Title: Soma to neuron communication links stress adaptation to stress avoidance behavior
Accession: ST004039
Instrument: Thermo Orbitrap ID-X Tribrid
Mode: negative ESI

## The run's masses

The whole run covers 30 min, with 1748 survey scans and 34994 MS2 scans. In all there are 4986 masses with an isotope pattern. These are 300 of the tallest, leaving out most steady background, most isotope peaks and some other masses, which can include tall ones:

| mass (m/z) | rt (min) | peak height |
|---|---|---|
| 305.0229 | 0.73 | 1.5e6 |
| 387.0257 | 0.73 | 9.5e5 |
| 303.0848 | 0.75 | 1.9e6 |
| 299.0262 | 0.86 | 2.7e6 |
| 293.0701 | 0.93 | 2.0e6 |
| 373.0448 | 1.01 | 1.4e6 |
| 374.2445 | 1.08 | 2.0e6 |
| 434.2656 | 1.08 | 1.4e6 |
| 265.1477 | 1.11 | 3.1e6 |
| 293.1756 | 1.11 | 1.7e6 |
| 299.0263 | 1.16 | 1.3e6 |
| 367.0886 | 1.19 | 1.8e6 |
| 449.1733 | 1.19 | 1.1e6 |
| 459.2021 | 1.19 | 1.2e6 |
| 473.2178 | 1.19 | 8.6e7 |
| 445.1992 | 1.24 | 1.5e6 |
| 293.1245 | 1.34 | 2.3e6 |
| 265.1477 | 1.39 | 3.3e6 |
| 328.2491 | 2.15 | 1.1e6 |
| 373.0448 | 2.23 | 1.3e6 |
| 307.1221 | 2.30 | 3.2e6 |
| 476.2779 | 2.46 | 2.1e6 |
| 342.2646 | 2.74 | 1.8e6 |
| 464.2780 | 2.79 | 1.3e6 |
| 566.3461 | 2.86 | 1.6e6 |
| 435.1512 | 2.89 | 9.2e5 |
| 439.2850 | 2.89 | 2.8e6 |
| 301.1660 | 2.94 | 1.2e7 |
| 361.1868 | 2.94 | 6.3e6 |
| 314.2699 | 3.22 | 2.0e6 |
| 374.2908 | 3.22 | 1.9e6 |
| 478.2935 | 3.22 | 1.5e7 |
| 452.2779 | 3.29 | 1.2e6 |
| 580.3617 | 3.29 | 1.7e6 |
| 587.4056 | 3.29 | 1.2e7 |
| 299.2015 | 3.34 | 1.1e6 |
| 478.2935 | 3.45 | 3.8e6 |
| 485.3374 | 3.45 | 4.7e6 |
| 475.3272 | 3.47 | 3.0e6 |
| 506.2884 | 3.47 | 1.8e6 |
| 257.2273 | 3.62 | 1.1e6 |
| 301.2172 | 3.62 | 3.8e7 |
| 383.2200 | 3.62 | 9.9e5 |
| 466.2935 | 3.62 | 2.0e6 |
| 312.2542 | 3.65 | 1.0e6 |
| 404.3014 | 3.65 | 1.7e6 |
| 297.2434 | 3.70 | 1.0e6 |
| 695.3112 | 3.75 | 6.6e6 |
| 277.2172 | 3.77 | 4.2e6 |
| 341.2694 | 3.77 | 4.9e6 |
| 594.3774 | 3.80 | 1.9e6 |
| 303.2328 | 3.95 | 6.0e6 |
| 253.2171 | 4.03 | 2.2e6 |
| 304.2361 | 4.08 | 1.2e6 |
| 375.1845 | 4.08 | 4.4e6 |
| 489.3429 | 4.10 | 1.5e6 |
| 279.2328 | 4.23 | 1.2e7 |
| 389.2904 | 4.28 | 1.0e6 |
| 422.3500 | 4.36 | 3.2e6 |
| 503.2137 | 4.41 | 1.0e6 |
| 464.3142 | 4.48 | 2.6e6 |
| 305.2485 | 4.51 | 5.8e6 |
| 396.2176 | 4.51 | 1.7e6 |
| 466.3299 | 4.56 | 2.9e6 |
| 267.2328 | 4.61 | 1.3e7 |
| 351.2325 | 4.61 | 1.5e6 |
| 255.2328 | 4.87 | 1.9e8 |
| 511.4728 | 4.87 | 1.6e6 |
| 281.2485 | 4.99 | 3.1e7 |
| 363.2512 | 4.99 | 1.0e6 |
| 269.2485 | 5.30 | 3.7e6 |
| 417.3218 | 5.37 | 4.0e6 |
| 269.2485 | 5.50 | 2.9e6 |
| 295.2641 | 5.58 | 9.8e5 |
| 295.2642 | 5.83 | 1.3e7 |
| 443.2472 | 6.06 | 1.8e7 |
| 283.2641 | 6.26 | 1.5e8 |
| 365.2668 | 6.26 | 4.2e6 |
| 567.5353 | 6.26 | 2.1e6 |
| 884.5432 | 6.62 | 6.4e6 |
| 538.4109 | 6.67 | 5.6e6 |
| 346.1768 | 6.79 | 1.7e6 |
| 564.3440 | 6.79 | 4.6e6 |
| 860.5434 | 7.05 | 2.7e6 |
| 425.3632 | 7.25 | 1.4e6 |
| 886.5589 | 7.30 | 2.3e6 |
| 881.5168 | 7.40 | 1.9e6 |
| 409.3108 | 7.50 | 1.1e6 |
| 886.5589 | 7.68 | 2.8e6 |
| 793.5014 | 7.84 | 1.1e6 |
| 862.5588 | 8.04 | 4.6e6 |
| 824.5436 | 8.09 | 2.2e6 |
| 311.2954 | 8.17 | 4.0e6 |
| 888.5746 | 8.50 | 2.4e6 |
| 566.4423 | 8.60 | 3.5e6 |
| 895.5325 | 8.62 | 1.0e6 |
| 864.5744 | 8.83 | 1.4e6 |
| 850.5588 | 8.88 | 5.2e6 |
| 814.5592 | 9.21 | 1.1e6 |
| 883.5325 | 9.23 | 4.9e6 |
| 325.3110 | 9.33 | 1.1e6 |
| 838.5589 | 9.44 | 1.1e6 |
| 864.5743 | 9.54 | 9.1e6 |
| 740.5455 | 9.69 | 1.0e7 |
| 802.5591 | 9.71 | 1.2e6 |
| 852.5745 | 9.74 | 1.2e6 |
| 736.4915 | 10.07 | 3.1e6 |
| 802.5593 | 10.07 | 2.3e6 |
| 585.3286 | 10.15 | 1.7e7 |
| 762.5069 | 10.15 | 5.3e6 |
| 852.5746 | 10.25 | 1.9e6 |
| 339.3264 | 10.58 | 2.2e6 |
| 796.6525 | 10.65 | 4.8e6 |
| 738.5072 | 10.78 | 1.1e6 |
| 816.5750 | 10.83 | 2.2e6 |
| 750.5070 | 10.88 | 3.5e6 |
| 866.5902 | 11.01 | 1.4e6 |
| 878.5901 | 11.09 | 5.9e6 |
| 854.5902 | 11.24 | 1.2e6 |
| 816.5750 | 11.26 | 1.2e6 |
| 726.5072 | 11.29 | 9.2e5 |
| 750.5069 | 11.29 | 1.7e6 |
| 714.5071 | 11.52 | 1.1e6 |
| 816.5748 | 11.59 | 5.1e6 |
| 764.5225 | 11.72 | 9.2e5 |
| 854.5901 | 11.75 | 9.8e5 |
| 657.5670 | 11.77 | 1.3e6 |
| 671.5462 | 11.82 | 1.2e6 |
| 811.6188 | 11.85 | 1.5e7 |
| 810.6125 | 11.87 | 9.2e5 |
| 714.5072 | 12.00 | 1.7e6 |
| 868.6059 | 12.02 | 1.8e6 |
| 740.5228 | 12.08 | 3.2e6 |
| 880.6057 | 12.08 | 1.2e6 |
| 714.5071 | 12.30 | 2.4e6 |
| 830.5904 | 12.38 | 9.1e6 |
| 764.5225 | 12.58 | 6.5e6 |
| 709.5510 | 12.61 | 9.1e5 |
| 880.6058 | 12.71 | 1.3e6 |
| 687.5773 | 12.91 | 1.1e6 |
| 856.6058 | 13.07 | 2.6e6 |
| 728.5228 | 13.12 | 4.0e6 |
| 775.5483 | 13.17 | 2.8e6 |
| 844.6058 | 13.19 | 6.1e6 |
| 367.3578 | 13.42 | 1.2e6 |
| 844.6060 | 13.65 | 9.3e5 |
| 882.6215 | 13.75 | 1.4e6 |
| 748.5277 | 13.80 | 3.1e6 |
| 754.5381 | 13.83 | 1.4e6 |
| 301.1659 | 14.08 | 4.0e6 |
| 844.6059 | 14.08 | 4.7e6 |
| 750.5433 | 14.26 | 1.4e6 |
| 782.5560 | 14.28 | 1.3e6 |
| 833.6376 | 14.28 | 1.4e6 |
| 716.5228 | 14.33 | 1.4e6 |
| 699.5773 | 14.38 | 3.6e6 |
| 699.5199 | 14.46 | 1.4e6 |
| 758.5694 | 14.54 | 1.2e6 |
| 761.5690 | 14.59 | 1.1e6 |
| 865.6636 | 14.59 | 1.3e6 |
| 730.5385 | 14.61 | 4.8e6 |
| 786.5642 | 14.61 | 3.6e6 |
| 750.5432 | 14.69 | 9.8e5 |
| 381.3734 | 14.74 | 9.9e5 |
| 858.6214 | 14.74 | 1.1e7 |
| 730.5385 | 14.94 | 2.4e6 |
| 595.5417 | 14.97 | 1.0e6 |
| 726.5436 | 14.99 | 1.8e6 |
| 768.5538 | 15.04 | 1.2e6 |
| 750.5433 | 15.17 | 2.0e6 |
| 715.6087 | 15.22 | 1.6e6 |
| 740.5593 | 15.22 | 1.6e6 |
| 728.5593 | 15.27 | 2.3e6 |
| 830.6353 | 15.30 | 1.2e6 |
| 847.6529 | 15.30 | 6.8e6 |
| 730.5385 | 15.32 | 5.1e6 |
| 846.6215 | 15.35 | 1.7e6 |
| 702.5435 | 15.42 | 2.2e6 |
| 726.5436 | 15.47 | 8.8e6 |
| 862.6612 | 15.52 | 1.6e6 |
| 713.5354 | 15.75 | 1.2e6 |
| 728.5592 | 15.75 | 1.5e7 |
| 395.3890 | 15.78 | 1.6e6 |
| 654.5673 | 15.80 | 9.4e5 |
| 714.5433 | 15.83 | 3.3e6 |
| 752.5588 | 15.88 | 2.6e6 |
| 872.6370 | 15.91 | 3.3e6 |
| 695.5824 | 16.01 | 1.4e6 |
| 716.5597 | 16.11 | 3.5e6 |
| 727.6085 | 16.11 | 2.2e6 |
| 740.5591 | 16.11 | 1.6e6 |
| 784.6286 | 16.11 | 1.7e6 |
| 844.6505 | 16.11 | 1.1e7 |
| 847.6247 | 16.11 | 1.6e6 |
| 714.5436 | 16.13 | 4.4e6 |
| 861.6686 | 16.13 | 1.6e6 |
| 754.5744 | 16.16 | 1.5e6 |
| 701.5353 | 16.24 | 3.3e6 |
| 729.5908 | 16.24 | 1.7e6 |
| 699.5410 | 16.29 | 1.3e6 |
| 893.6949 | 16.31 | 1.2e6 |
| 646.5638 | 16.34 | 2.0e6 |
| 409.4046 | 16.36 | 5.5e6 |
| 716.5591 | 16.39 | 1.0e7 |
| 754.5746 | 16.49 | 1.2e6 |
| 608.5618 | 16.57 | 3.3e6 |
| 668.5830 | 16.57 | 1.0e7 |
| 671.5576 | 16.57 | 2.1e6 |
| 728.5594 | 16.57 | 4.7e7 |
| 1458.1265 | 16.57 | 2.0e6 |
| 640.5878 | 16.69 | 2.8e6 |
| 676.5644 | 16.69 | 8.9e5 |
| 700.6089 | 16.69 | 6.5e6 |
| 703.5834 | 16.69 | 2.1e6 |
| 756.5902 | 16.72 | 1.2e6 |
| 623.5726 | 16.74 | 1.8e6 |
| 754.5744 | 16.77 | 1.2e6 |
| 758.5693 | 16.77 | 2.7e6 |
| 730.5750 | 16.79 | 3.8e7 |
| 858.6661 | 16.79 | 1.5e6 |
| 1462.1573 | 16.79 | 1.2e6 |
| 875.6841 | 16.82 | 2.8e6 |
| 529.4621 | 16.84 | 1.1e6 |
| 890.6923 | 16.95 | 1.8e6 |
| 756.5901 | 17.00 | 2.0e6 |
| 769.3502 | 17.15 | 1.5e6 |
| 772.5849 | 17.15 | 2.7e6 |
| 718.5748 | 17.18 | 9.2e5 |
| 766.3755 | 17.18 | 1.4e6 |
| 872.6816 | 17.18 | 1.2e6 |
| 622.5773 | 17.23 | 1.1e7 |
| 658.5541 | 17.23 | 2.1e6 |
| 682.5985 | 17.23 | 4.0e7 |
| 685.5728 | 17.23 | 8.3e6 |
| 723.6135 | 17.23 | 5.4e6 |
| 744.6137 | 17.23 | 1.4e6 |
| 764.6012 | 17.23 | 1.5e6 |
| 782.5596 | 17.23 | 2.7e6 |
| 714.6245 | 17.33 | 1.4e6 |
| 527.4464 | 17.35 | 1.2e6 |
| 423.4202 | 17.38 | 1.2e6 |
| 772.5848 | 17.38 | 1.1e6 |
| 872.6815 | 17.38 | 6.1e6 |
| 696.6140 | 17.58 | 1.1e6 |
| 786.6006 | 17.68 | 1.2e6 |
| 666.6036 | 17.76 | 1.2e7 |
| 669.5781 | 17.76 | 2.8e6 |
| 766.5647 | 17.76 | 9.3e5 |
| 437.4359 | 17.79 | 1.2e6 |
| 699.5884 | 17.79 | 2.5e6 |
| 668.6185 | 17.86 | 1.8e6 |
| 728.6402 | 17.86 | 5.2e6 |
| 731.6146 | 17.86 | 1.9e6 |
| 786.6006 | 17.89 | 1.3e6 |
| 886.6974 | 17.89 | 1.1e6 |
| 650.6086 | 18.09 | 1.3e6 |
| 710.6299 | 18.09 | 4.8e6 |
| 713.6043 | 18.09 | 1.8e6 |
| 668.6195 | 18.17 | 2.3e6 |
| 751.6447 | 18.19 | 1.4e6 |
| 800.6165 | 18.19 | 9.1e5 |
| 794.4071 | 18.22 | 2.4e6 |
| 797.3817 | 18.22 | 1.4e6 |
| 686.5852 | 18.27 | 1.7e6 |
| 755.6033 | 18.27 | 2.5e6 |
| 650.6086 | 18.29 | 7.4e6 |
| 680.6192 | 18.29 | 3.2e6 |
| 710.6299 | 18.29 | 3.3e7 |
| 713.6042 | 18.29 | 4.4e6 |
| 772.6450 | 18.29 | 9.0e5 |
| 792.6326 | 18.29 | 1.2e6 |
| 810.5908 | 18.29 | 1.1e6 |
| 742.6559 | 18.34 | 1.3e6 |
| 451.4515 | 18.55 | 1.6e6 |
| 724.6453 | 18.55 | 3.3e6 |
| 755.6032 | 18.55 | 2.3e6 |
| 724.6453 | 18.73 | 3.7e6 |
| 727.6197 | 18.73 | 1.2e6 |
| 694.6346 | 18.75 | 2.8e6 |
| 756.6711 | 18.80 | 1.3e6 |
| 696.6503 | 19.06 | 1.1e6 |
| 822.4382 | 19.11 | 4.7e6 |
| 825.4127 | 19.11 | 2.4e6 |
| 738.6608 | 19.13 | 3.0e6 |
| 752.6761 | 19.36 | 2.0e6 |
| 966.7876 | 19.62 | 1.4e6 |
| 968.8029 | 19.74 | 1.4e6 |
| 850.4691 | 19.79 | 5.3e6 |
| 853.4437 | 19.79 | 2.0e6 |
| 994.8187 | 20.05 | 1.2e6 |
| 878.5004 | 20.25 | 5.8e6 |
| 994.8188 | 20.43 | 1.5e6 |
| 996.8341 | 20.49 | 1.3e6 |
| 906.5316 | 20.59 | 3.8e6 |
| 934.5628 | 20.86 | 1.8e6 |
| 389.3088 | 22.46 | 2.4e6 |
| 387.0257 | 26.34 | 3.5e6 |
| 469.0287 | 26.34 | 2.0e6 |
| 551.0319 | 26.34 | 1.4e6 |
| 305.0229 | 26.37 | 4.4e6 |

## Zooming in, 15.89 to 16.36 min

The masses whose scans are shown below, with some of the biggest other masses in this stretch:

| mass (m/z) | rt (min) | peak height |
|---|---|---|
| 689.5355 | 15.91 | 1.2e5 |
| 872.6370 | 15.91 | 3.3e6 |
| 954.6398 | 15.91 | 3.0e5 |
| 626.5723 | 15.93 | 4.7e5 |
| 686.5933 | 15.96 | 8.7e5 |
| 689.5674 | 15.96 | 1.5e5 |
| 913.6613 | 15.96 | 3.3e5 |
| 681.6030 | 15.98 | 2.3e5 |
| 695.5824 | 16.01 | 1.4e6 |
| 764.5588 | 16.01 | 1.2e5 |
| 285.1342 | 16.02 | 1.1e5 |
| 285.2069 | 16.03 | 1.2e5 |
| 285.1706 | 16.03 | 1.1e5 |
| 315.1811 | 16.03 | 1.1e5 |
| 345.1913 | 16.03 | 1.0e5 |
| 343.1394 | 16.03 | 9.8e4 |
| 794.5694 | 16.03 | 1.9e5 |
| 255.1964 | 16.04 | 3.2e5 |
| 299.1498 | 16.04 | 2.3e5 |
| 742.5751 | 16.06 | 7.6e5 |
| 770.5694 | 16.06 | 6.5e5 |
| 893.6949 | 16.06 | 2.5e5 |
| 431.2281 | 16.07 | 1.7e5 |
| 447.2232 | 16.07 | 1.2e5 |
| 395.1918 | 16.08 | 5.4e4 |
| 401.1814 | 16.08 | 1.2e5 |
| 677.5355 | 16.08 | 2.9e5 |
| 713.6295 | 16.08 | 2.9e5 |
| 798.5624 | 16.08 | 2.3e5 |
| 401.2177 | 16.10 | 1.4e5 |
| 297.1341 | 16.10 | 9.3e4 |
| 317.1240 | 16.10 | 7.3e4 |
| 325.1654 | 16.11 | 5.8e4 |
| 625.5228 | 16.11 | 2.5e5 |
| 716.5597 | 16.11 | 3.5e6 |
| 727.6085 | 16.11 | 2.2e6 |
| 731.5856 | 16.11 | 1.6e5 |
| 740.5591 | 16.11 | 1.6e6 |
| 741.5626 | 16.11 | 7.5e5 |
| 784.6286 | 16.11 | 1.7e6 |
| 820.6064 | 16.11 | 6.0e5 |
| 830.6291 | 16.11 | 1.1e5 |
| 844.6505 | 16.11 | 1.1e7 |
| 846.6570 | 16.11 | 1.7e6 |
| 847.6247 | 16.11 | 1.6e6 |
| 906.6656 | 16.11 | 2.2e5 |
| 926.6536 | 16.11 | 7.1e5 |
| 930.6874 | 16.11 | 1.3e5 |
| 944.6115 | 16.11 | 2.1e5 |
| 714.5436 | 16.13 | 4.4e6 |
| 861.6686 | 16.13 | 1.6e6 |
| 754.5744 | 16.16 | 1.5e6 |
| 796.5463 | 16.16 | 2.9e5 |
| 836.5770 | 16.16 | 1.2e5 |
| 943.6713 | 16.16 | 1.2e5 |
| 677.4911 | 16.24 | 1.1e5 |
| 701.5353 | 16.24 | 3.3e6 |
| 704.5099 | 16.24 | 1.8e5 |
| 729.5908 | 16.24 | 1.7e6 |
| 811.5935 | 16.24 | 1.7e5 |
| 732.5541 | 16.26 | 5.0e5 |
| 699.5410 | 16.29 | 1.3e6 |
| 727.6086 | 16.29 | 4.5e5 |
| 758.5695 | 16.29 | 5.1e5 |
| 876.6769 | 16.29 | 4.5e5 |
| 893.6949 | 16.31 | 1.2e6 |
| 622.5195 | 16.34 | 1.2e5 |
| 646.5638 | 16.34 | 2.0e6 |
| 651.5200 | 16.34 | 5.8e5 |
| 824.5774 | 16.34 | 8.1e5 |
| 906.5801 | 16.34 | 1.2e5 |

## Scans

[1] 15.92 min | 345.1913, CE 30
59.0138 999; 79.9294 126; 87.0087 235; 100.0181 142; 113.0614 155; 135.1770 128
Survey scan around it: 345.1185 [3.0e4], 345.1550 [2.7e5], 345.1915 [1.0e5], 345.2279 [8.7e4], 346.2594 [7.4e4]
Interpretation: Ion formula C17H29O7-; adduct and structure open. Confidence 0.97.
Peaks:
  59.0138 C2H3O2-
  87.0087 C3H3O3-
  113.0614 C6H9O2-

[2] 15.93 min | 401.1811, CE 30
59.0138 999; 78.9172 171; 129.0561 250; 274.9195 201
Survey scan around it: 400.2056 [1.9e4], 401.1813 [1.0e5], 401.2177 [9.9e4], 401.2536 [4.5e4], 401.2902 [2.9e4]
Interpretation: Ion formula C19H29O9-; adduct and structure open. Confidence 0.91.
Peaks:
  59.0138 C2H3O2-
  129.0561 C6H9O3-

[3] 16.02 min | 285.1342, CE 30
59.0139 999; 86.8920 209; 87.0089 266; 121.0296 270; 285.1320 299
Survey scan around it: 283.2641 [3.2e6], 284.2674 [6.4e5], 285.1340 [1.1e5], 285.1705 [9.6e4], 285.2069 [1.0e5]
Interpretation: Likely formula C14H22O6 ([M-H]-, ion C14H21O6-). Confidence 0.70. The spectrum may be mixed.
Peaks:
  59.0139 C2H3O2-
  87.0089 C3H3O3-
  121.0296 C7H5O2-
  285.1320 C14H21O6- precursor

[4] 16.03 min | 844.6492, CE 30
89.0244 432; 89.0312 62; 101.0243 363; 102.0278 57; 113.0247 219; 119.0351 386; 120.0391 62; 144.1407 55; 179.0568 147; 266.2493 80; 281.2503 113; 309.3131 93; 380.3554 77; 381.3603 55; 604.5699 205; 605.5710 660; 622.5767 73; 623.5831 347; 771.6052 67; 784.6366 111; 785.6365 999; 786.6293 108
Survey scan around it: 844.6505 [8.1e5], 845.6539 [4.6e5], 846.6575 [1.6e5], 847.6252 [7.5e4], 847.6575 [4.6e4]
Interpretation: Likely formula C45H87NO9 ([M+CH3COO]-, ion C47H90NO11-). Confidence 0.85.
Peaks:
  89.0244 C3H5O3-
  101.0243 C4H5O3-
  113.0247 C5H5O3-
  119.0351 C4H7O4-
  179.0568 C6H11O6-
  266.2493 C17H32NO-
  622.5767 C39H76NO4-

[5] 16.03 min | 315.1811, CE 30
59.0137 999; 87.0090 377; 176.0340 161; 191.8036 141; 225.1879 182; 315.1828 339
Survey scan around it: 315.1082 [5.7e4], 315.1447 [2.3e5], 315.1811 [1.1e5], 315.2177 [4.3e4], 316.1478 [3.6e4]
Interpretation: Tentative composition C16H27O6-. Confidence 0.89. The spectrum may be mixed.
Peaks:
  59.0137 C2H3O2-
  87.0090 C3H3O3-
  315.1828 C16H27O6- precursor

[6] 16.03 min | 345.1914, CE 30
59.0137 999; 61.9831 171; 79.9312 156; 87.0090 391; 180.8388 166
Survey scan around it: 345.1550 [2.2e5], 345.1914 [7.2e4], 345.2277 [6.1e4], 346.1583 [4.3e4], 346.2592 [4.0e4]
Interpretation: Tentative composition C17H29O7-. Confidence 0.86. The spectrum may be mixed.
Peaks:
  59.0137 C2H3O2-
  87.0090 C3H3O3-

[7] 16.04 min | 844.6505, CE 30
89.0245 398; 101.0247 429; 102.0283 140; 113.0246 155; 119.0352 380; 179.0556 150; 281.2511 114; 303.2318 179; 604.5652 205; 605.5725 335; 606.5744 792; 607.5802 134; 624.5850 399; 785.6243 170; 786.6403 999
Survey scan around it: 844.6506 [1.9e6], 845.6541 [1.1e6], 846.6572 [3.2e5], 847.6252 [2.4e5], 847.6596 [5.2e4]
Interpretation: Tentative composition C47H90NO11-.

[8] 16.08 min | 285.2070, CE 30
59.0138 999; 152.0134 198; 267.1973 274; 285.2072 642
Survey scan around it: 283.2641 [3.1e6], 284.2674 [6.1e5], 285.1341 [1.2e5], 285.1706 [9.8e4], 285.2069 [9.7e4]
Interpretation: Likely formula C16H30O4 ([M-H]-, ion C16H29O4-). Confidence 0.74. The spectrum may be mixed.
Peaks:
  59.0138 C2H3O2-
  267.1973 C16H27O3-
  285.2072 C16H29O4- precursor

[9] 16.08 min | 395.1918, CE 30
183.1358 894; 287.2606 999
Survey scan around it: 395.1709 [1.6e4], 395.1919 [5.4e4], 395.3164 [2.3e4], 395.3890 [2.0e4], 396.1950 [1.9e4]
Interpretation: Tentative composition C17H31O10-. This ion alone may not settle the call. The spectrum may be mixed.

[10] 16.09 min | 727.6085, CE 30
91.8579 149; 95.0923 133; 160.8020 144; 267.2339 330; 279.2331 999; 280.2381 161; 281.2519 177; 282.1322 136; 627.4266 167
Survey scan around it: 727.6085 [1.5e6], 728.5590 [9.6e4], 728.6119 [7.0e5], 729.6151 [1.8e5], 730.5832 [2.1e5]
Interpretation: Tentative composition C43H83O8-. This ion alone may not settle the call.

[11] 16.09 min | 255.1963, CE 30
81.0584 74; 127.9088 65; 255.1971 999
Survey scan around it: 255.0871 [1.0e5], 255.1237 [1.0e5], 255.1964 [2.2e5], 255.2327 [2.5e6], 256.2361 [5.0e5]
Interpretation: Tentative composition C15H27O3-. A better scan would help confirm this. The spectrum may be mixed.

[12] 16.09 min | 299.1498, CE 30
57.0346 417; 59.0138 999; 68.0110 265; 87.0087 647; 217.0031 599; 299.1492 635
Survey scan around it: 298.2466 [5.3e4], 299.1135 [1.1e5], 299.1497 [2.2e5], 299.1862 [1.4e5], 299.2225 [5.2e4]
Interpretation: Ion formula C15H23O6-; adduct and structure open. A better scan would help confirm this. Confidence 0.95. The spectrum may be mixed.
Peaks:
  57.0346 C3H5O-
  59.0138 C2H3O2-
  87.0087 C3H3O3-
  299.1492 C15H23O6- precursor

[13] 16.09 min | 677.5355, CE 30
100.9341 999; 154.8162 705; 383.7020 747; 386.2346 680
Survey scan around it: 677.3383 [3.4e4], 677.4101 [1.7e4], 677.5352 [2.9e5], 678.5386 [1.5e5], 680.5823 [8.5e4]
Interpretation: Reads as inorganic or metal-containing ion. Confidence 0.65.

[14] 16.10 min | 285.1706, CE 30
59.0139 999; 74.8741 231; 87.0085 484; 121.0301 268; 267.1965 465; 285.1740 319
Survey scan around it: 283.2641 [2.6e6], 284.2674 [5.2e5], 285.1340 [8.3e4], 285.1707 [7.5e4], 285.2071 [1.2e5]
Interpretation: Tentative composition C15H25O5-. Confidence 0.72. The spectrum may be mixed.
Peaks:
  59.0139 C2H3O2-
  87.0085 C3H3O3-
  121.0301 C7H5O2-
  285.1740 C15H25O5- precursor

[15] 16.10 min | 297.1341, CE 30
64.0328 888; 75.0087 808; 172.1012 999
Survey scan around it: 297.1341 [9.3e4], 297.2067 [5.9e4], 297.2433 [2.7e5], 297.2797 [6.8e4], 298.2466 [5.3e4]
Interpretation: Tentative composition C15H21O6-. A better scan would help confirm this. Confidence 0.83. The spectrum may be mixed.
Peaks:
  64.0328 C5H4-•
  75.0087 C2H3O3-

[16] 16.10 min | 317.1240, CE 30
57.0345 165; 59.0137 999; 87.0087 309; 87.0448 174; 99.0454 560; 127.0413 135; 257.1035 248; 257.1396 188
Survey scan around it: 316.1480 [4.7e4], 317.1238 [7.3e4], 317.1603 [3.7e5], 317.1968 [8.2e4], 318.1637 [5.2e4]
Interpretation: Tentative composition C14H21O8-. Confidence 0.57. The spectrum may be mixed.
Peaks:
  57.0345 C3H5O-
  59.0137 C2H3O2-
  87.0087 C3H3O3-
  87.0448 C4H7O2-
  99.0454 C5H7O2-
  257.1035 C12H17O6-

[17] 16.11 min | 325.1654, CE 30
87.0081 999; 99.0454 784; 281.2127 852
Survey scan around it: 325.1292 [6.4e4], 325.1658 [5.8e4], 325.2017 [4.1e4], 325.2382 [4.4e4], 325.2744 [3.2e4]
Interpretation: Tentative composition C17H25O6-. Confidence 0.86. The spectrum may be mixed.
Peaks:
  87.0081 C3H3O3-
  99.0454 C5H7O2-

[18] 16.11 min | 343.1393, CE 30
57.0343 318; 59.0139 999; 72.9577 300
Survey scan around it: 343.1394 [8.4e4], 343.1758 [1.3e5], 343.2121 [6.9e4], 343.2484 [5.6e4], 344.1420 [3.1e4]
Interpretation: Tentative composition C16H23O8-. Confidence 0.89. The spectrum may be mixed.
Peaks:
  57.0343 C3H5O-
  59.0139 C2H3O2-

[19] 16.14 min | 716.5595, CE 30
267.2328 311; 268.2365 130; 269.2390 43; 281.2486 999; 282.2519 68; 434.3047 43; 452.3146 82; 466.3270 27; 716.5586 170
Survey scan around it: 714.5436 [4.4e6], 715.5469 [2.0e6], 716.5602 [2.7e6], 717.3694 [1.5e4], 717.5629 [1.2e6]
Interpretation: Likely formula C40H80NO7P ([M-H]-, ion C40H79NO7P-). Confidence 0.99.
Peaks:
  267.2328 C17H31O2-
  281.2486 C18H33O2-
  434.3047 C22H45NO5P-
  452.3146 C22H47NO6P-
  716.5586 C40H79NO7P- precursor

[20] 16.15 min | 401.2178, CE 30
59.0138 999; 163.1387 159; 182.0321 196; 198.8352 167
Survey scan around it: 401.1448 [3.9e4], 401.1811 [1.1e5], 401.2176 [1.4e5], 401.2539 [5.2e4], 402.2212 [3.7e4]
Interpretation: Tentative composition C20H33O8-. Confidence 0.89. The spectrum may be mixed.
Peaks:
  59.0138 C2H3O2-

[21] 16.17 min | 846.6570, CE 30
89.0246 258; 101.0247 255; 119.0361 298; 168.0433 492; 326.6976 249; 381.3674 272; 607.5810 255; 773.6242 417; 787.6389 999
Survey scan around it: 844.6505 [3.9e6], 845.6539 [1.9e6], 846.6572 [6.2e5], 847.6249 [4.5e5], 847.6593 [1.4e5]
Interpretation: Tentative composition C47H90NO11-. The selected precursor is its M+2 isotope peak.

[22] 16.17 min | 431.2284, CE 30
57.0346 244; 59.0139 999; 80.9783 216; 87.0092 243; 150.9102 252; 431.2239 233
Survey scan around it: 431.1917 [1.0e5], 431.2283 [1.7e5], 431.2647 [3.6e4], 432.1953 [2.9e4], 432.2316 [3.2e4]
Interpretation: Tentative composition C21H35O9-. Confidence 0.86. The spectrum may be mixed.
Peaks:
  57.0346 C3H5O-
  59.0139 C2H3O2-
  87.0092 C3H3O3-
  431.2239 C21H35O9- precursor

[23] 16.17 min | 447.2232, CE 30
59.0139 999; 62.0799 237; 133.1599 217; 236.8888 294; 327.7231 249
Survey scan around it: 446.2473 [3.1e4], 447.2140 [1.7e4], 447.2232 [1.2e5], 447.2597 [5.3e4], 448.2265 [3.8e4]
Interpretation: Tentative composition C21H35O10-. A better scan would help confirm this. Confidence 0.87.
Peaks:
  59.0139 C2H3O2-

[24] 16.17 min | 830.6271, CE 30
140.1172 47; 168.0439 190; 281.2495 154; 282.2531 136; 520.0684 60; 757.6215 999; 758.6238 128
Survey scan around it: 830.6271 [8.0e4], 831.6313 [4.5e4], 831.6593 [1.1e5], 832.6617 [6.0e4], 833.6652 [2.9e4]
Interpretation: Tentative composition C46H89NO9P-. A better scan would help confirm this.

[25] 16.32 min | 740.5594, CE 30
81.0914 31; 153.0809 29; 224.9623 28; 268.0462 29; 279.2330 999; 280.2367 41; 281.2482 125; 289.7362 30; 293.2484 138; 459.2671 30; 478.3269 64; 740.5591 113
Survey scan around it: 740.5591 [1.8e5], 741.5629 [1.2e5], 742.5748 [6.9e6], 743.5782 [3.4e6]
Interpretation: Tentative composition C42H79NO7P-.
Peaks:
  279.2330 C18H31O2-
  281.2482 C18H33O2-
  293.2484 C19H33O2-
  740.5591 C42H79NO7P- precursor

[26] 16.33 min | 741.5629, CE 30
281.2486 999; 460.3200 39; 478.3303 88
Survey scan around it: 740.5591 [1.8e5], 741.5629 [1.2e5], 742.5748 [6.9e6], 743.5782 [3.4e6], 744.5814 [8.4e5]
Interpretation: Tentative composition C42H79NO7P-.

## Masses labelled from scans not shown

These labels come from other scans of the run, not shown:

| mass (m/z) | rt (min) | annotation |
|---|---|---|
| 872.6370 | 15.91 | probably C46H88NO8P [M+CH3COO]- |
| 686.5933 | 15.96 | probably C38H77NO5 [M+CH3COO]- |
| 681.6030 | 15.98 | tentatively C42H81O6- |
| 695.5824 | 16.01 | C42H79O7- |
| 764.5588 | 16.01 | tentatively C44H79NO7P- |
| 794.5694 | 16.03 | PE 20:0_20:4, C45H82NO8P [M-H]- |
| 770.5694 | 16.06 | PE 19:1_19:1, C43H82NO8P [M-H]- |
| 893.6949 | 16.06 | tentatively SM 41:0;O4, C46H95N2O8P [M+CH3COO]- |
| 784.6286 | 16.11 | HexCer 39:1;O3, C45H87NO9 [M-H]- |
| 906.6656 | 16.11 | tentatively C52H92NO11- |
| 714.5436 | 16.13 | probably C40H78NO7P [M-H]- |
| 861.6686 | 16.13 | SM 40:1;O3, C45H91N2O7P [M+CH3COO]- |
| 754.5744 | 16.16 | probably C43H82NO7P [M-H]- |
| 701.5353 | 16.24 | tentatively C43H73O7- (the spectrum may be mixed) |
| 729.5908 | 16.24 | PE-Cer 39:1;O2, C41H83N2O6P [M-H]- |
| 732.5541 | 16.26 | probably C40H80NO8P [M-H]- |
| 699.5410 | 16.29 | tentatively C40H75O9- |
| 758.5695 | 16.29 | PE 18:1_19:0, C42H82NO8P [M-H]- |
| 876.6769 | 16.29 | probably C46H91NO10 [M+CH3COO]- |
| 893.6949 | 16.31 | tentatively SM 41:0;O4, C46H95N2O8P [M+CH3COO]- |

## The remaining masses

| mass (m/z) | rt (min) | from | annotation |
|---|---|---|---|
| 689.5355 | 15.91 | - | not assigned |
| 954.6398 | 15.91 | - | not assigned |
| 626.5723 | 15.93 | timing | probably [M-H]- of the molecule that gives 686.5933 (C38H77NO5) |
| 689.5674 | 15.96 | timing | probably [M+NO3]- of the molecule that gives 686.5933 (C38H77NO5) |
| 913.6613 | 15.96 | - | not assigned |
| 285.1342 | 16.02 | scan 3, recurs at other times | probably C14H22O6 [M-H]- (the spectrum may be mixed) (perhaps background, or a peak's tail) |
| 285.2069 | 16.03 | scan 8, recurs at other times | probably C16H30O4 [M-H]- (the spectrum may be mixed) (perhaps background, or a peak's tail) |
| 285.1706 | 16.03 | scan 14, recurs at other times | tentatively C15H25O5- (the spectrum may be mixed) (perhaps background, or a peak's tail) |
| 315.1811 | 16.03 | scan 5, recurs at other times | tentatively C16H27O6- (the spectrum may be mixed) (perhaps background, or a peak's tail) |
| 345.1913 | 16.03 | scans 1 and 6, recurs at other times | C17H29O7- (perhaps background, or a peak's tail) |
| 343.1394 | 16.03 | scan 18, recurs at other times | tentatively C16H23O8- (the spectrum may be mixed) (perhaps background, or a peak's tail) |
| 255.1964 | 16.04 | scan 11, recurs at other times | tentatively C15H27O3- (the spectrum may be mixed) (perhaps background, or a peak's tail) |
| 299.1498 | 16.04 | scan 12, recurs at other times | probably C15H23O6- (the spectrum may be mixed) (perhaps background, or a peak's tail) |
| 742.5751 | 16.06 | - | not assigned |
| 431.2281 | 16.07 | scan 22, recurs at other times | tentatively C21H35O9- (the spectrum may be mixed) (perhaps background, or a peak's tail) |
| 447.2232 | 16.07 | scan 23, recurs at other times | tentatively C21H35O10- (perhaps background, or a peak's tail) |
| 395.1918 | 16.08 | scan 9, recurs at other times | tentatively C17H31O10- (the spectrum may be mixed) (perhaps background, or a peak's tail) |
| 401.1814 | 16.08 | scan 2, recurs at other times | C19H29O9- (perhaps background, or a peak's tail) |
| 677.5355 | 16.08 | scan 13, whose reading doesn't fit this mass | not assigned |
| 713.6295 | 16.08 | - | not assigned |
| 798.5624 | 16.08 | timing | probably [M-H+CH3COONa]- of the molecule that gives 716.5597 (C40H80NO7P) |
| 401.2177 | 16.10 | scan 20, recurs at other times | tentatively C20H33O8- (the spectrum may be mixed) (perhaps background, or a peak's tail) |
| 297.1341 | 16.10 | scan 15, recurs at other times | tentatively C15H21O6- (the spectrum may be mixed) (perhaps background, or a peak's tail) |
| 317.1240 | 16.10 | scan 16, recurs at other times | tentatively C14H21O8- (the spectrum may be mixed) (perhaps background, or a peak's tail) |
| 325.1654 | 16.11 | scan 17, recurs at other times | tentatively C17H25O6- (the spectrum may be mixed) (perhaps background, or a peak's tail) |
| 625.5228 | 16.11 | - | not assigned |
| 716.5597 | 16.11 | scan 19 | probably C40H80NO7P [M-H]- |
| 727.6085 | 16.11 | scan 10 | tentatively C43H83O8- |
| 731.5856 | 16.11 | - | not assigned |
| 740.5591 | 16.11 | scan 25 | tentatively C42H79NO7P- |
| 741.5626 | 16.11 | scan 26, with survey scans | probably an isotope peak of 740.5591 |
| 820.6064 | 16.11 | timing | probably [M+Cl]- of the molecule that gives 784.6286 (HexCer 39:1;O3) |
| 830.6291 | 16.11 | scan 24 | tentatively C46H89NO9P- |
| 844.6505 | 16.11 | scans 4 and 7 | probably C45H87NO9 [M+CH3COO]- |
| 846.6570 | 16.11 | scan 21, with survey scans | probably an isotope peak of 844.6505 |
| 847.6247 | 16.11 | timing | probably [M+NO3]- of the molecule that gives 784.6286 (HexCer 39:1;O3) |
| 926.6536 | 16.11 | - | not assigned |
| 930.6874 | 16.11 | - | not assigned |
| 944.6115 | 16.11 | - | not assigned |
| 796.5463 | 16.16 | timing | probably [M-H+CH3COONa]- of the molecule that gives 714.5436 (C40H78NO7P) |
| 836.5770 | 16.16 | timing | probably [M-H+CH3COONa]- of the molecule that gives 754.5744 (C43H82NO7P) |
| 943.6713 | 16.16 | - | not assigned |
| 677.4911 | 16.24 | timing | probably [M+Cl]- of the molecule that gives 701.5353 (tentatively C41H70O5) |
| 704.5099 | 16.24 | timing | probably [M+NO3]- of the molecule that gives 701.5353 (tentatively C41H70O5) |
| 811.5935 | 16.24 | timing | probably [M-H+CH3COONa]- of the molecule that gives 729.5908 (PE-Cer 39:1;O2) |
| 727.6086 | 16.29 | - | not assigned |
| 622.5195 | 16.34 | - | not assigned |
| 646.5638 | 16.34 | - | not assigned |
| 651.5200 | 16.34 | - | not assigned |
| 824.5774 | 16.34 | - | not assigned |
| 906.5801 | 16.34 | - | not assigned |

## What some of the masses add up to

- At 15.96 min, 3 masses probably come from one molecule, C38H77NO5: 686.5933 [M+CH3COO]-, 626.5723 [M-H]- and 689.5674 [M+NO3]-.
- At 16.11 min, 3 masses probably come from one molecule, HexCer 39:1;O3 (C45H87NO9): 784.6286 [M-H]-, 820.6064 [M+Cl]- and 847.6247 [M+NO3]-.
- At 16.11 min, 2 masses probably come from one molecule, C40H80NO7P: 716.5597 [M-H]- and 798.5624 [M-H+CH3COONa]-.
- At 16.13 min, 2 masses probably come from one molecule, C40H78NO7P: 714.5436 [M-H]- and 796.5463 [M-H+CH3COONa]-.
- At 16.16 min, 2 masses probably come from one molecule, C43H82NO7P: 754.5744 [M-H]- and 836.5770 [M-H+CH3COONa]-.
- At 16.24 min, 2 masses probably come from one molecule, PE-Cer 39:1;O2 (C41H83N2O6P): 729.5908 [M-H]- and 811.5935 [M-H+CH3COONa]-.
- At 16.24 min, 3 masses probably come from one molecule, C41H70O5: 701.5353 [M+CH3COO]-, 677.4911 [M+Cl]- and 704.5099 [M+NO3]-.